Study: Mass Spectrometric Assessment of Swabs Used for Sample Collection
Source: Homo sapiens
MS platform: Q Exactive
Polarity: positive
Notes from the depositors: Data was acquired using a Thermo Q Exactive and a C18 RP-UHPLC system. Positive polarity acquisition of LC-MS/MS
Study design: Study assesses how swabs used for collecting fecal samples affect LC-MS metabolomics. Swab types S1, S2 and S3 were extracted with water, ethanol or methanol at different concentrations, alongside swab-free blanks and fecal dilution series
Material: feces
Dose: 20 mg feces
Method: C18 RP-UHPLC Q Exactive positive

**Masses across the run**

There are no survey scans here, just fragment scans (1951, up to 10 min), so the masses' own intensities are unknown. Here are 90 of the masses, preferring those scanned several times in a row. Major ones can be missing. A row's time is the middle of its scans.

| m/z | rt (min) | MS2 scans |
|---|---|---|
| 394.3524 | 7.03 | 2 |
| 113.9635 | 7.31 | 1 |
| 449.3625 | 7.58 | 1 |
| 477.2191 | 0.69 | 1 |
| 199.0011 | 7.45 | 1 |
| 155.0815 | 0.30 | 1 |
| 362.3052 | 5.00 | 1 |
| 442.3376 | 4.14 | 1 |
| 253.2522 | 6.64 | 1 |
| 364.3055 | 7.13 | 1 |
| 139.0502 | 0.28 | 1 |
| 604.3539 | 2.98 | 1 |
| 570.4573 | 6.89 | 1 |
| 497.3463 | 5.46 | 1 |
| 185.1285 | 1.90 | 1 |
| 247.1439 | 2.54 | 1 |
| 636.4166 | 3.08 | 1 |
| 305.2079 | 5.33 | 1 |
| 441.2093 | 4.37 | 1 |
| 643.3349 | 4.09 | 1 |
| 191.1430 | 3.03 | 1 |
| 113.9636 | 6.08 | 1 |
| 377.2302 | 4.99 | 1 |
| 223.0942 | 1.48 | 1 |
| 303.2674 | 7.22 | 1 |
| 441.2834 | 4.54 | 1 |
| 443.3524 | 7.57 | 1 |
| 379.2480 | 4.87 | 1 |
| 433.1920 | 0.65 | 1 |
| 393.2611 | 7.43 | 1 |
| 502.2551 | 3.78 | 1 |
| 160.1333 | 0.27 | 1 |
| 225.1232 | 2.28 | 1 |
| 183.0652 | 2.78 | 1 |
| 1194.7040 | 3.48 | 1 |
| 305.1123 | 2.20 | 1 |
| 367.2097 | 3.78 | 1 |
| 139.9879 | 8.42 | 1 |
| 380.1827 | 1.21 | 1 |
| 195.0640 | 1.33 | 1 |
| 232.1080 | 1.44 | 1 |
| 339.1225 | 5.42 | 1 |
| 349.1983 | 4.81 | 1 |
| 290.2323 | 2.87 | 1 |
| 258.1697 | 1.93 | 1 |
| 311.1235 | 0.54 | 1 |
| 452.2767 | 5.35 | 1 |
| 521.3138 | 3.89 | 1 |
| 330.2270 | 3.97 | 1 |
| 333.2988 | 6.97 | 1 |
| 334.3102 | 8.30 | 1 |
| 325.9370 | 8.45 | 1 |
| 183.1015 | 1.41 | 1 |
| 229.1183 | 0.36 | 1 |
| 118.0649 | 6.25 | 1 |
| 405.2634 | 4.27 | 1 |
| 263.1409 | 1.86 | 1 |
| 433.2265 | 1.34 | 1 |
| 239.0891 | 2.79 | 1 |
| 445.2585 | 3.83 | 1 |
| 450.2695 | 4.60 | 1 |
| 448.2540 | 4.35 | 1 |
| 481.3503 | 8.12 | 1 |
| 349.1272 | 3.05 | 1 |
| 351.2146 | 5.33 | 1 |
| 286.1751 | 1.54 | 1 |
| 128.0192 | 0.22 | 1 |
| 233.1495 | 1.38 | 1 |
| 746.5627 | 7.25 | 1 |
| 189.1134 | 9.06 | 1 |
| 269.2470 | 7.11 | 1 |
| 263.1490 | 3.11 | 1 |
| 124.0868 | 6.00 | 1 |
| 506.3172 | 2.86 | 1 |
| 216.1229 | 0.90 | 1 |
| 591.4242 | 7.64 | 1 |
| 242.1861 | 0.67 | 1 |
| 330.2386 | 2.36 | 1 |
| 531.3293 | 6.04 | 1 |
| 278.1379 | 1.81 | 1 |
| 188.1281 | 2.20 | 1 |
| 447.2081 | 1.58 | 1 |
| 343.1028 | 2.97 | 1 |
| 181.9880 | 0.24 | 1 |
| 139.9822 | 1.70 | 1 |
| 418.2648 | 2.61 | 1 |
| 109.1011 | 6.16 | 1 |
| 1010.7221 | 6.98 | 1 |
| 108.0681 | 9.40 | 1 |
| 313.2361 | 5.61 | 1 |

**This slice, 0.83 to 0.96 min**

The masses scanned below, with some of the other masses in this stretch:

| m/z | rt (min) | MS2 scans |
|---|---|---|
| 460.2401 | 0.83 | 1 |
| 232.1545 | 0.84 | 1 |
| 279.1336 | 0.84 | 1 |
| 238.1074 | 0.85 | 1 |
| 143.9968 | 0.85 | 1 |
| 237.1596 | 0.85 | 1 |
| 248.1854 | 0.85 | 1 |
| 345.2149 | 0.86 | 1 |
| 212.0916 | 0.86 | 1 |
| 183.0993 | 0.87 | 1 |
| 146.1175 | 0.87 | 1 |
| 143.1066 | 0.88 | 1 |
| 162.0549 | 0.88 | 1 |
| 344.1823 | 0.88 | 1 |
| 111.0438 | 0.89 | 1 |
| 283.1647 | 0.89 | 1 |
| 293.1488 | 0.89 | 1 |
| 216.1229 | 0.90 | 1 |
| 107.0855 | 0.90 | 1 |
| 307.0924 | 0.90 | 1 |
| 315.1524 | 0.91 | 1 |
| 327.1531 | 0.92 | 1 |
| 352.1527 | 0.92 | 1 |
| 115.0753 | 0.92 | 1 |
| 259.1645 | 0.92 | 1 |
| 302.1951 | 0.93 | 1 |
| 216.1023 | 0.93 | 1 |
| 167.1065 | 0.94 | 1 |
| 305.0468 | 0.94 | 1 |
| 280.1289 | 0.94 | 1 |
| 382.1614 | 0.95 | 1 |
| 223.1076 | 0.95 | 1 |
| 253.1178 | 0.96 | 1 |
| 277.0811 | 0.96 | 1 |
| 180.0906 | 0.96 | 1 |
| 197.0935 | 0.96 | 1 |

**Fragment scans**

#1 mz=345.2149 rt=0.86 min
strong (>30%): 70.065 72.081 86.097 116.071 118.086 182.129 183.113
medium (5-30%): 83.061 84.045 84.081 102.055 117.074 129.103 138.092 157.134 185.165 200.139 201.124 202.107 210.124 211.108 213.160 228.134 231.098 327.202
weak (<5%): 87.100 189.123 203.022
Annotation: C15H29N4O5+; most likely C15H28N4O5 as [M+H]+. No structure assigned.
Peak assignments: m/z 70.065 C4H8N+; m/z 72.081 C4H10N+; m/z 83.061 C4H7N2+; m/z 84.045 C4H6NO+; m/z 84.081 C5H10N+; m/z 86.097 C5H12N+; m/z 102.055 C4H8NO2+; m/z 116.071 C5H10NO2+; m/z 118.086 C5H12NO2+; m/z 129.103 C6H13N2O+; m/z 138.092 C8H12NO+; m/z 157.134 C8H17N2O+; m/z 182.129 C9H16N3O+; m/z 183.113 C9H15N2O2+; m/z 185.165 C10H21N2O+; m/z 189.123 C8H17N2O3+; m/z 200.139 C9H18N3O2+; m/z 201.124 C9H17N2O3+; m/z 202.107 C9H16NO4+; m/z 210.124 C10H16N3O2+; m/z 211.108 C10H15N2O3+; m/z 213.160 C11H21N2O2+; m/z 228.134 C10H18N3O3+; m/z 231.098 C9H15N2O5+; m/z 327.202 C15H27N4O4+

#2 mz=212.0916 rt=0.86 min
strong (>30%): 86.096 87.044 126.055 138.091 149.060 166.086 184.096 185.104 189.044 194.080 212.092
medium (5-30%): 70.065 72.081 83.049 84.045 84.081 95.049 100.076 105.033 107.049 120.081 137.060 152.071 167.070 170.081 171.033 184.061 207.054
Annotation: C10H14NO4+; most likely C10H13NO4 as [M+H]+. No structure assigned.
Possible structures for C10H13NO4 [M+H]+ (probability): 4-(3,4-dimethyl-2,5-dioxopyrrol-1-yl)butanoic acid, CC1=C(C)C(=O)N(CCCC(=O)O)C1=O: 0.05; CC12C(O)=NC(=O)C1(CO)C1CCC2O1: 0.04; methyldopa, CC(N)(Cc1ccc(O)c(O)c1)C(=O)O: 0.03; other: 0.88
Peak assignments: m/z 70.065 C4H8N+; m/z 72.081 C4H10N+; m/z 83.049 C5H7O+; m/z 84.045 C4H6NO+; m/z 84.081 C5H10N+; m/z 87.044 C4H7O2+; m/z 95.049 C6H7O+; m/z 100.076 C5H10NO+; m/z 105.033 C7H5O+; m/z 107.049 C7H7O+; m/z 120.081 C8H10N+; m/z 126.055 C6H8NO2+; m/z 137.060 C8H9O2+; m/z 138.091 C8H12NO+; m/z 149.060 C9H9O2+; m/z 152.071 C8H10NO2+; m/z 166.086 C9H12NO2+; m/z 167.070 C9H11O3+; m/z 170.081 C8H12NO3+; m/z 184.061 C8H10NO4+; m/z 184.096 C9H14NO3+; m/z 212.092 precursor

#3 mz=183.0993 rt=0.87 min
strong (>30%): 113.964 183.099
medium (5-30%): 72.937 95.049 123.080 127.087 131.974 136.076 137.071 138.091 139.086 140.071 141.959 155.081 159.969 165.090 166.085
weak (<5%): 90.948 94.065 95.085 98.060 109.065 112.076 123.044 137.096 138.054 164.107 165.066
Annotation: Likely inorganic or metal-containing ion. A better scan would help confirm this.

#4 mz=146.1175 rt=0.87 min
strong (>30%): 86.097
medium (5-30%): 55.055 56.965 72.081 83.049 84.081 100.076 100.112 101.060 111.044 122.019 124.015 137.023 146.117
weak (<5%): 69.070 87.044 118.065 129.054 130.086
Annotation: Ion formula C7H16NO2+; adduct and structure open. A better scan would help confirm this.
Peak assignments: m/z 55.055 C4H7+; m/z 72.081 C4H10N+; m/z 83.049 C5H7O+; m/z 84.081 C5H10N+; m/z 86.097 C5H12N+; m/z 100.076 C5H10NO+; m/z 100.112 C6H14N+; m/z 101.060 C5H9O2+; m/z 146.117 precursor

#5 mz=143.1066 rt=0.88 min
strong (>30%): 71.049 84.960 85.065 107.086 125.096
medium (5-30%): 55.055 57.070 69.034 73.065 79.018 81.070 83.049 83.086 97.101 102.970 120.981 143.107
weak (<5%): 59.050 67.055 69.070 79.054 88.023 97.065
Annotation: C8H15O2+; most likely C8H14O2 as [M+H]+. No structure assigned.
Peak assignments: m/z 55.055 C4H7+; m/z 57.070 C4H9+; m/z 67.055 C5H7+; m/z 69.034 C4H5O+; m/z 69.070 C5H9+; m/z 71.049 C4H7O+; m/z 73.065 C4H9O+; m/z 79.054 C6H7+; m/z 81.070 C6H9+; m/z 83.049 C5H7O+; m/z 83.086 C6H11+; m/z 85.065 C5H9O+; m/z 97.101 C7H13+; m/z 107.086 C8H11+; m/z 125.096 C8H13O+; m/z 143.107 precursor

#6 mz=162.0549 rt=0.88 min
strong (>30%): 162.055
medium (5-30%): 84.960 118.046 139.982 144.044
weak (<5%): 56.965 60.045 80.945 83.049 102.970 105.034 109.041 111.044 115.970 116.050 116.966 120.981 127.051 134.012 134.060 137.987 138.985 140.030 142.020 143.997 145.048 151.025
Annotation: Reads as magnesium adduct ion (MgC3H12N3OS+).

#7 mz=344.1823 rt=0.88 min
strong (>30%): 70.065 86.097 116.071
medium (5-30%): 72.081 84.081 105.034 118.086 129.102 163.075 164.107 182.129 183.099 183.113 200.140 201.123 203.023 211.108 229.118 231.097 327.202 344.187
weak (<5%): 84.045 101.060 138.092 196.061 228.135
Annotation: [M+H]+ of C15H25N3O6; a weak lead is Leu-Asp-Pro, CC(C)CC(N)C(=O)NC(CC(=O)O)C(=O)N1CCCC1C(=O)O or something close to it.
Possible structures for C15H25N3O6 [M+H]+ (probability): Leu-Asp-Pro, CC(C)CC(N)C(=O)NC(CC(=O)O)C(=O)N1CCCC1C(=O)O: 0.17; Ile-Asp-Pro, CCC(C)C(N)C(=O)NC(CC(=O)O)C(=O)N1CCCC1C(=O)O: 0.06; other: 0.77
Peak assignments: m/z 70.065 C4H8N+; m/z 72.081 C4H10N+; m/z 84.045 C4H6NO+; m/z 84.081 C5H10N+; m/z 86.097 C5H12N+; m/z 101.060 C5H9O2+; m/z 105.034 C7H5O+; m/z 116.071 C5H10NO2+; m/z 118.086 C5H12NO2+; m/z 129.102 C6H13N2O+; m/z 138.092 C8H12NO+; m/z 163.075 C10H11O2+; m/z 164.107 C10H14NO+; m/z 182.129 C9H16N3O+; m/z 183.113 C9H15N2O2+; m/z 196.061 C9H10NO4+; m/z 200.140 C9H18N3O2+; m/z 201.123 C9H17N2O3+; m/z 211.108 C10H15N2O3+; m/z 229.118 C10H17N2O4+; m/z 231.097 C9H15N2O5+

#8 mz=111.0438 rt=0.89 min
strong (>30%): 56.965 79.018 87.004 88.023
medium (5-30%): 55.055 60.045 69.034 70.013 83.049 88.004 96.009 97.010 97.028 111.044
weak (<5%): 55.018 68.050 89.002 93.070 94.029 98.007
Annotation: Ion formula probably C6H7O2+. May be an in-source fragment. Much of the strong signal is not assigned to this ion.

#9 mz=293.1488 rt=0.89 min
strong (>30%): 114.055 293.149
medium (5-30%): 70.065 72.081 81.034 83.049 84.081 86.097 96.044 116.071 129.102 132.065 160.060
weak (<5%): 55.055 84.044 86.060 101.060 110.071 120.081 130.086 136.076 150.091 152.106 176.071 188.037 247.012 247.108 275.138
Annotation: Level 4: C15H20N2O4 | [M+H]+.
Peak assignments: m/z 55.055 C4H7+; m/z 70.065 C4H8N+; m/z 72.081 C4H10N+; m/z 81.034 C5H5O+; m/z 83.049 C5H7O+; m/z 84.044 C4H6NO+; m/z 84.081 C5H10N+; m/z 86.060 C4H8NO+; m/z 86.097 C5H12N+; m/z 96.044 C5H6NO+; m/z 101.060 C5H9O2+; m/z 114.055 C5H8NO2+; m/z 116.071 C5H10NO2+; m/z 120.081 C8H10N+; m/z 129.102 C6H13N2O+; m/z 130.086 C6H12NO2+; m/z 132.065 C5H10NO3+; m/z 136.076 C8H10NO+; m/z 150.091 C9H12NO+; m/z 152.106 C9H14NO+; m/z 160.060 C6H10NO4+; m/z 176.071 C10H10NO2+; m/z 247.108 C13H15N2O3+; m/z 275.138 C15H19N2O3+; m/z 293.149 precursor

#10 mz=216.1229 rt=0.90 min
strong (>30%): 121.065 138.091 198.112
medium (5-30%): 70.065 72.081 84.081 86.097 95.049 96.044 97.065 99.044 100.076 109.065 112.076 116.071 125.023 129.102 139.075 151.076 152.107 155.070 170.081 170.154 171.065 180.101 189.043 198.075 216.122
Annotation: C10H18NO4+; most likely C10H17NO4 as [M+H]+. No structure assigned.
Peak assignments: m/z 70.065 C4H8N+; m/z 72.081 C4H10N+; m/z 84.081 C5H10N+; m/z 86.097 C5H12N+; m/z 95.049 C6H7O+; m/z 96.044 C5H6NO+; m/z 97.065 C6H9O+; m/z 99.044 C5H7O2+; m/z 100.076 C5H10NO+; m/z 109.065 C7H9O+; m/z 112.076 C6H10NO+; m/z 116.071 C5H10NO2+; m/z 121.065 C8H9O+; m/z 138.091 C8H12NO+; m/z 139.075 C8H11O2+; m/z 151.076 C9H11O2+; m/z 152.107 C9H14NO+; m/z 155.070 C8H11O3+; m/z 170.081 C8H12NO3+; m/z 171.065 C8H11O4+; m/z 180.101 C10H14NO2+; m/z 198.112 C10H16NO3+; m/z 216.122 precursor

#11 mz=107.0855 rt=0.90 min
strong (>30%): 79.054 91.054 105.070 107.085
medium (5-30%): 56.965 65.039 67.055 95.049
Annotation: Ion formula C8H11+; adduct and structure open.
Possible structures for C8H12O [M+H-H2O]+ (probability): 2,5-dimethylcyclohexa-2,4-dien-1-ol, CC1=CC=C(C)C(O)C1: 0.07; 1,5-dimethylcyclohexa-2,4-dien-1-ol, CC1=CC=CC(C)(O)C1: 0.06; 1,4-dimethylcyclohexa-2,4-dien-1-ol, CC1=CCC(C)(O)C=C1: 0.05; other: 0.82
Peak assignments: m/z 65.039 C5H5+; m/z 67.055 C5H7+; m/z 79.054 C6H7+; m/z 91.054 C7H7+; m/z 107.085 precursor

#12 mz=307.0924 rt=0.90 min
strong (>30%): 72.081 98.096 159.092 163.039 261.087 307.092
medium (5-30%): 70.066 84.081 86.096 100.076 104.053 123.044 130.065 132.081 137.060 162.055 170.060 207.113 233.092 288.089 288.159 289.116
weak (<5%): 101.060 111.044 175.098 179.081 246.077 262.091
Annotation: Ion formula probably C14H15N2O6+.
Peak assignments: m/z 70.066 C4H8N+; m/z 72.081 C4H10N+; m/z 84.081 C5H10N+; m/z 100.076 C5H10NO+; m/z 101.060 C5H9O2+; m/z 111.044 C6H7O2+; m/z 123.044 C7H7O2+; m/z 130.065 C9H8N+; m/z 132.081 C9H10N+; m/z 137.060 C8H9O2+; m/z 159.092 C10H11N2+; m/z 162.055 C9H8NO2+; m/z 163.039 C9H7O3+; m/z 170.060 C11H8NO+; m/z 179.081 C9H11N2O2+; m/z 207.113 C11H15N2O2+; m/z 233.092 C12H13N2O3+; m/z 246.077 C13H12NO4+; m/z 261.087 C13H13N2O4+; m/z 307.092 precursor

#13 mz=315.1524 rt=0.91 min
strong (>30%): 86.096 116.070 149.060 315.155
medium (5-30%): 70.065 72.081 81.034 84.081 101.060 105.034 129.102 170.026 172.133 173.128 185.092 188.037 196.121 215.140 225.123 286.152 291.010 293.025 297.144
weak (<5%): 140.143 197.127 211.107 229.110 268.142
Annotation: Small ions: 116.070 C5H10NO2+, 86.096 C5H12N+, 84.081 C5H10N+, 72.081 C4H10N+, 70.065 C4H8N+. Possible markers: 86.096 (leucine or isoleucine immonium), 84.081 (lysine or pipecolate immonium), 70.065 (proline immonium).

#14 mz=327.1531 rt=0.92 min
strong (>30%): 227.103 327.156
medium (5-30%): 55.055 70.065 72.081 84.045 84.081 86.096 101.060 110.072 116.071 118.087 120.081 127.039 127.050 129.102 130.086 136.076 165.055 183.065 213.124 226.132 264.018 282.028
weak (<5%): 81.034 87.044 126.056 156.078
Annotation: Small ions: 127.050 C5H7N2O2+, 126.056 C6H8NO2+, 120.081 C8H10N+, 118.087 C5H12NO2+, 116.071 C5H10NO2+, 87.044 C4H7O2+, 86.096 C5H12N+, 84.081 C5H10N+, 84.045 C4H6NO+, 81.034 C5H5O+, 72.081 C4H10N+, 70.065 C4H8N+, 55.055 C4H7+. Possible markers: 120.081 (phenylalanine immonium), 84.081 (lysine or pipecolate immonium), 70.065 (proline immonium).

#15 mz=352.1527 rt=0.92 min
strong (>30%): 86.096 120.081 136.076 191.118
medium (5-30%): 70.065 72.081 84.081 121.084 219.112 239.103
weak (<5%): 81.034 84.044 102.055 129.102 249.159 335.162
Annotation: C16H22N3O6+; most likely C16H21N3O6 as [M+H]+. No structure assigned.
Possible structures for C16H21N3O6 [M+H]+ (probability): Gly-Phe-Glu, NCC(=O)NC(Cc1ccccc1)C(=O)NC(CCC(=O)O)C(=O)O: 0.05; Phe-Gly-Glu, NC(Cc1ccccc1)C(=O)NCC(=O)NC(CCC(=O)O)C(=O)O: 0.05; other: 0.90
Peak assignments: m/z 70.065 C4H8N+; m/z 72.081 C4H10N+; m/z 84.081 C5H10N+; m/z 86.096 C5H12N+; m/z 120.081 C8H10N+; m/z 136.076 C8H10NO+; m/z 191.118 C11H15N2O+; m/z 219.112 C12H15N2O2+; m/z 239.103 C11H15N2O4+

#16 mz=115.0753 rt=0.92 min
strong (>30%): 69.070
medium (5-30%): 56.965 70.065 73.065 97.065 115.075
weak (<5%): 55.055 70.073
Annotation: Precursor loses C2H2O to 73.065, CH2O2 to 69.070. Small ions: 73.065 C4H9O+, 70.065 C4H8N+, 69.070 C5H9+. Possible markers: 70.065 (proline immonium).

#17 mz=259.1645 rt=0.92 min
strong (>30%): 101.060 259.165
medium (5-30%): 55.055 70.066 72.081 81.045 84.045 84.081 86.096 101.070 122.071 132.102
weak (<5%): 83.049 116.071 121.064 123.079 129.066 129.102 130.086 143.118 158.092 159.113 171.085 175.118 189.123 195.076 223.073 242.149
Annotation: C12H23N2O4+; most likely C12H22N2O4 as [M+H]+. No structure assigned.
Peak assignments: m/z 55.055 C4H7+; m/z 70.066 C4H8N+; m/z 72.081 C4H10N+; m/z 81.045 C4H5N2+; m/z 84.045 C4H6NO+; m/z 84.081 C5H10N+; m/z 86.096 C5H12N+; m/z 101.060 C5H9O2+; m/z 101.070 C4H9N2O+; m/z 116.071 C5H10NO2+; m/z 121.064 C8H9O+; m/z 129.066 C5H9N2O2+; m/z 129.102 C6H13N2O+; m/z 130.086 C6H12NO2+; m/z 132.102 C6H14NO2+; m/z 143.118 C7H15N2O+; m/z 159.113 C7H15N2O2+; m/z 189.123 C8H17N2O3+; m/z 259.165 precursor

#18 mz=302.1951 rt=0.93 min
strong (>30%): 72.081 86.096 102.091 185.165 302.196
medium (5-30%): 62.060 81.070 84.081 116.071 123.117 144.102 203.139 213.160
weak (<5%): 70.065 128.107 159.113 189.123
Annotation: Ion formula probably C15H28NO5+.
Possible structures for C15H27NO5 [M+H]+ (probability): CC1(C)CC(OC(=O)CCC(=O)O)CC(C)(C)N1CCO: 0.18; CCON1C(C)(C)CC(OC(=O)CCC(=O)O)CC1(C)C: 0.05; other: 0.77
Peak assignments: m/z 62.060 C2H8NO+; m/z 72.081 C4H10N+; m/z 81.070 C6H9+; m/z 84.081 C5H10N+; m/z 86.096 C5H12N+; m/z 102.091 C5H12NO+; m/z 116.071 C5H10NO2+; m/z 123.117 C9H15+; m/z 144.102 C7H14NO2+; m/z 302.196 precursor

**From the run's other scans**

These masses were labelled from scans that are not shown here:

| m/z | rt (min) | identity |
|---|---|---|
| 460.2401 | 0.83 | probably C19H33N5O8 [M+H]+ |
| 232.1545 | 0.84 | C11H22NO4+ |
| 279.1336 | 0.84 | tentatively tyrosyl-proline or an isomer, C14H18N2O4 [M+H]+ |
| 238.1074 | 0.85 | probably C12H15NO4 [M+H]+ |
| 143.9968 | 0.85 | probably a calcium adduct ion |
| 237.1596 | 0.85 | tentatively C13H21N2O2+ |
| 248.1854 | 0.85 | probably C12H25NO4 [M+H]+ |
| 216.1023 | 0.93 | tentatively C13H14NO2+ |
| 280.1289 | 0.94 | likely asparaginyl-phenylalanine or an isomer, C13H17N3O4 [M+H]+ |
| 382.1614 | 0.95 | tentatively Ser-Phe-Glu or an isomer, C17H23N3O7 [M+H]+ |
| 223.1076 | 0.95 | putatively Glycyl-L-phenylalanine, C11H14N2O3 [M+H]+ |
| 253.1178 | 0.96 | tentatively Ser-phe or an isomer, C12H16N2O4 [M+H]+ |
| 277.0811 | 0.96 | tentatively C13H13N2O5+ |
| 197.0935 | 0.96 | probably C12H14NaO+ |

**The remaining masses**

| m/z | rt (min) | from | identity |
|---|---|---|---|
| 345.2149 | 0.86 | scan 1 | probably C15H28N4O5 [M+H]+ |
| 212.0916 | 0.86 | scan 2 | probably C10H13NO4 [M+H]+ |
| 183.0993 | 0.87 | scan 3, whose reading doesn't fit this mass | no label |
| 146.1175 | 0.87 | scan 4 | probably C7H16NO2+ |
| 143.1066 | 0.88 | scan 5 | probably C8H14O2 [M+H]+ |
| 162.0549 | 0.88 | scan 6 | probably a magnesium adduct ion |
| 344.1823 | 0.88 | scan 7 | tentatively Leu-Asp-Pro or an isomer, C15H25N3O6 [M+H]+ |
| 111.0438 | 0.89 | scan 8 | tentatively C6H7O2+ (the spectrum may be mixed) |
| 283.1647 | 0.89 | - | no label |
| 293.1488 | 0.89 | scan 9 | probably C15H20N2O4 [M+H]+ |
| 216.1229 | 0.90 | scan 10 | probably C10H17NO4 [M+H]+ |
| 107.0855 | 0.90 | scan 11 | C8H11+ |
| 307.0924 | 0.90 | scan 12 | tentatively C14H15N2O6+ |
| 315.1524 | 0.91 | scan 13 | no label |
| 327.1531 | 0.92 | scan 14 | no label |
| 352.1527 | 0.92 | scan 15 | probably C16H21N3O6 [M+H]+ |
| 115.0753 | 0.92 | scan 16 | no label |
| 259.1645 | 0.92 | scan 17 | probably C12H22N2O4 [M+H]+ |
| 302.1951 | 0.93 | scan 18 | tentatively C15H28NO5+ |
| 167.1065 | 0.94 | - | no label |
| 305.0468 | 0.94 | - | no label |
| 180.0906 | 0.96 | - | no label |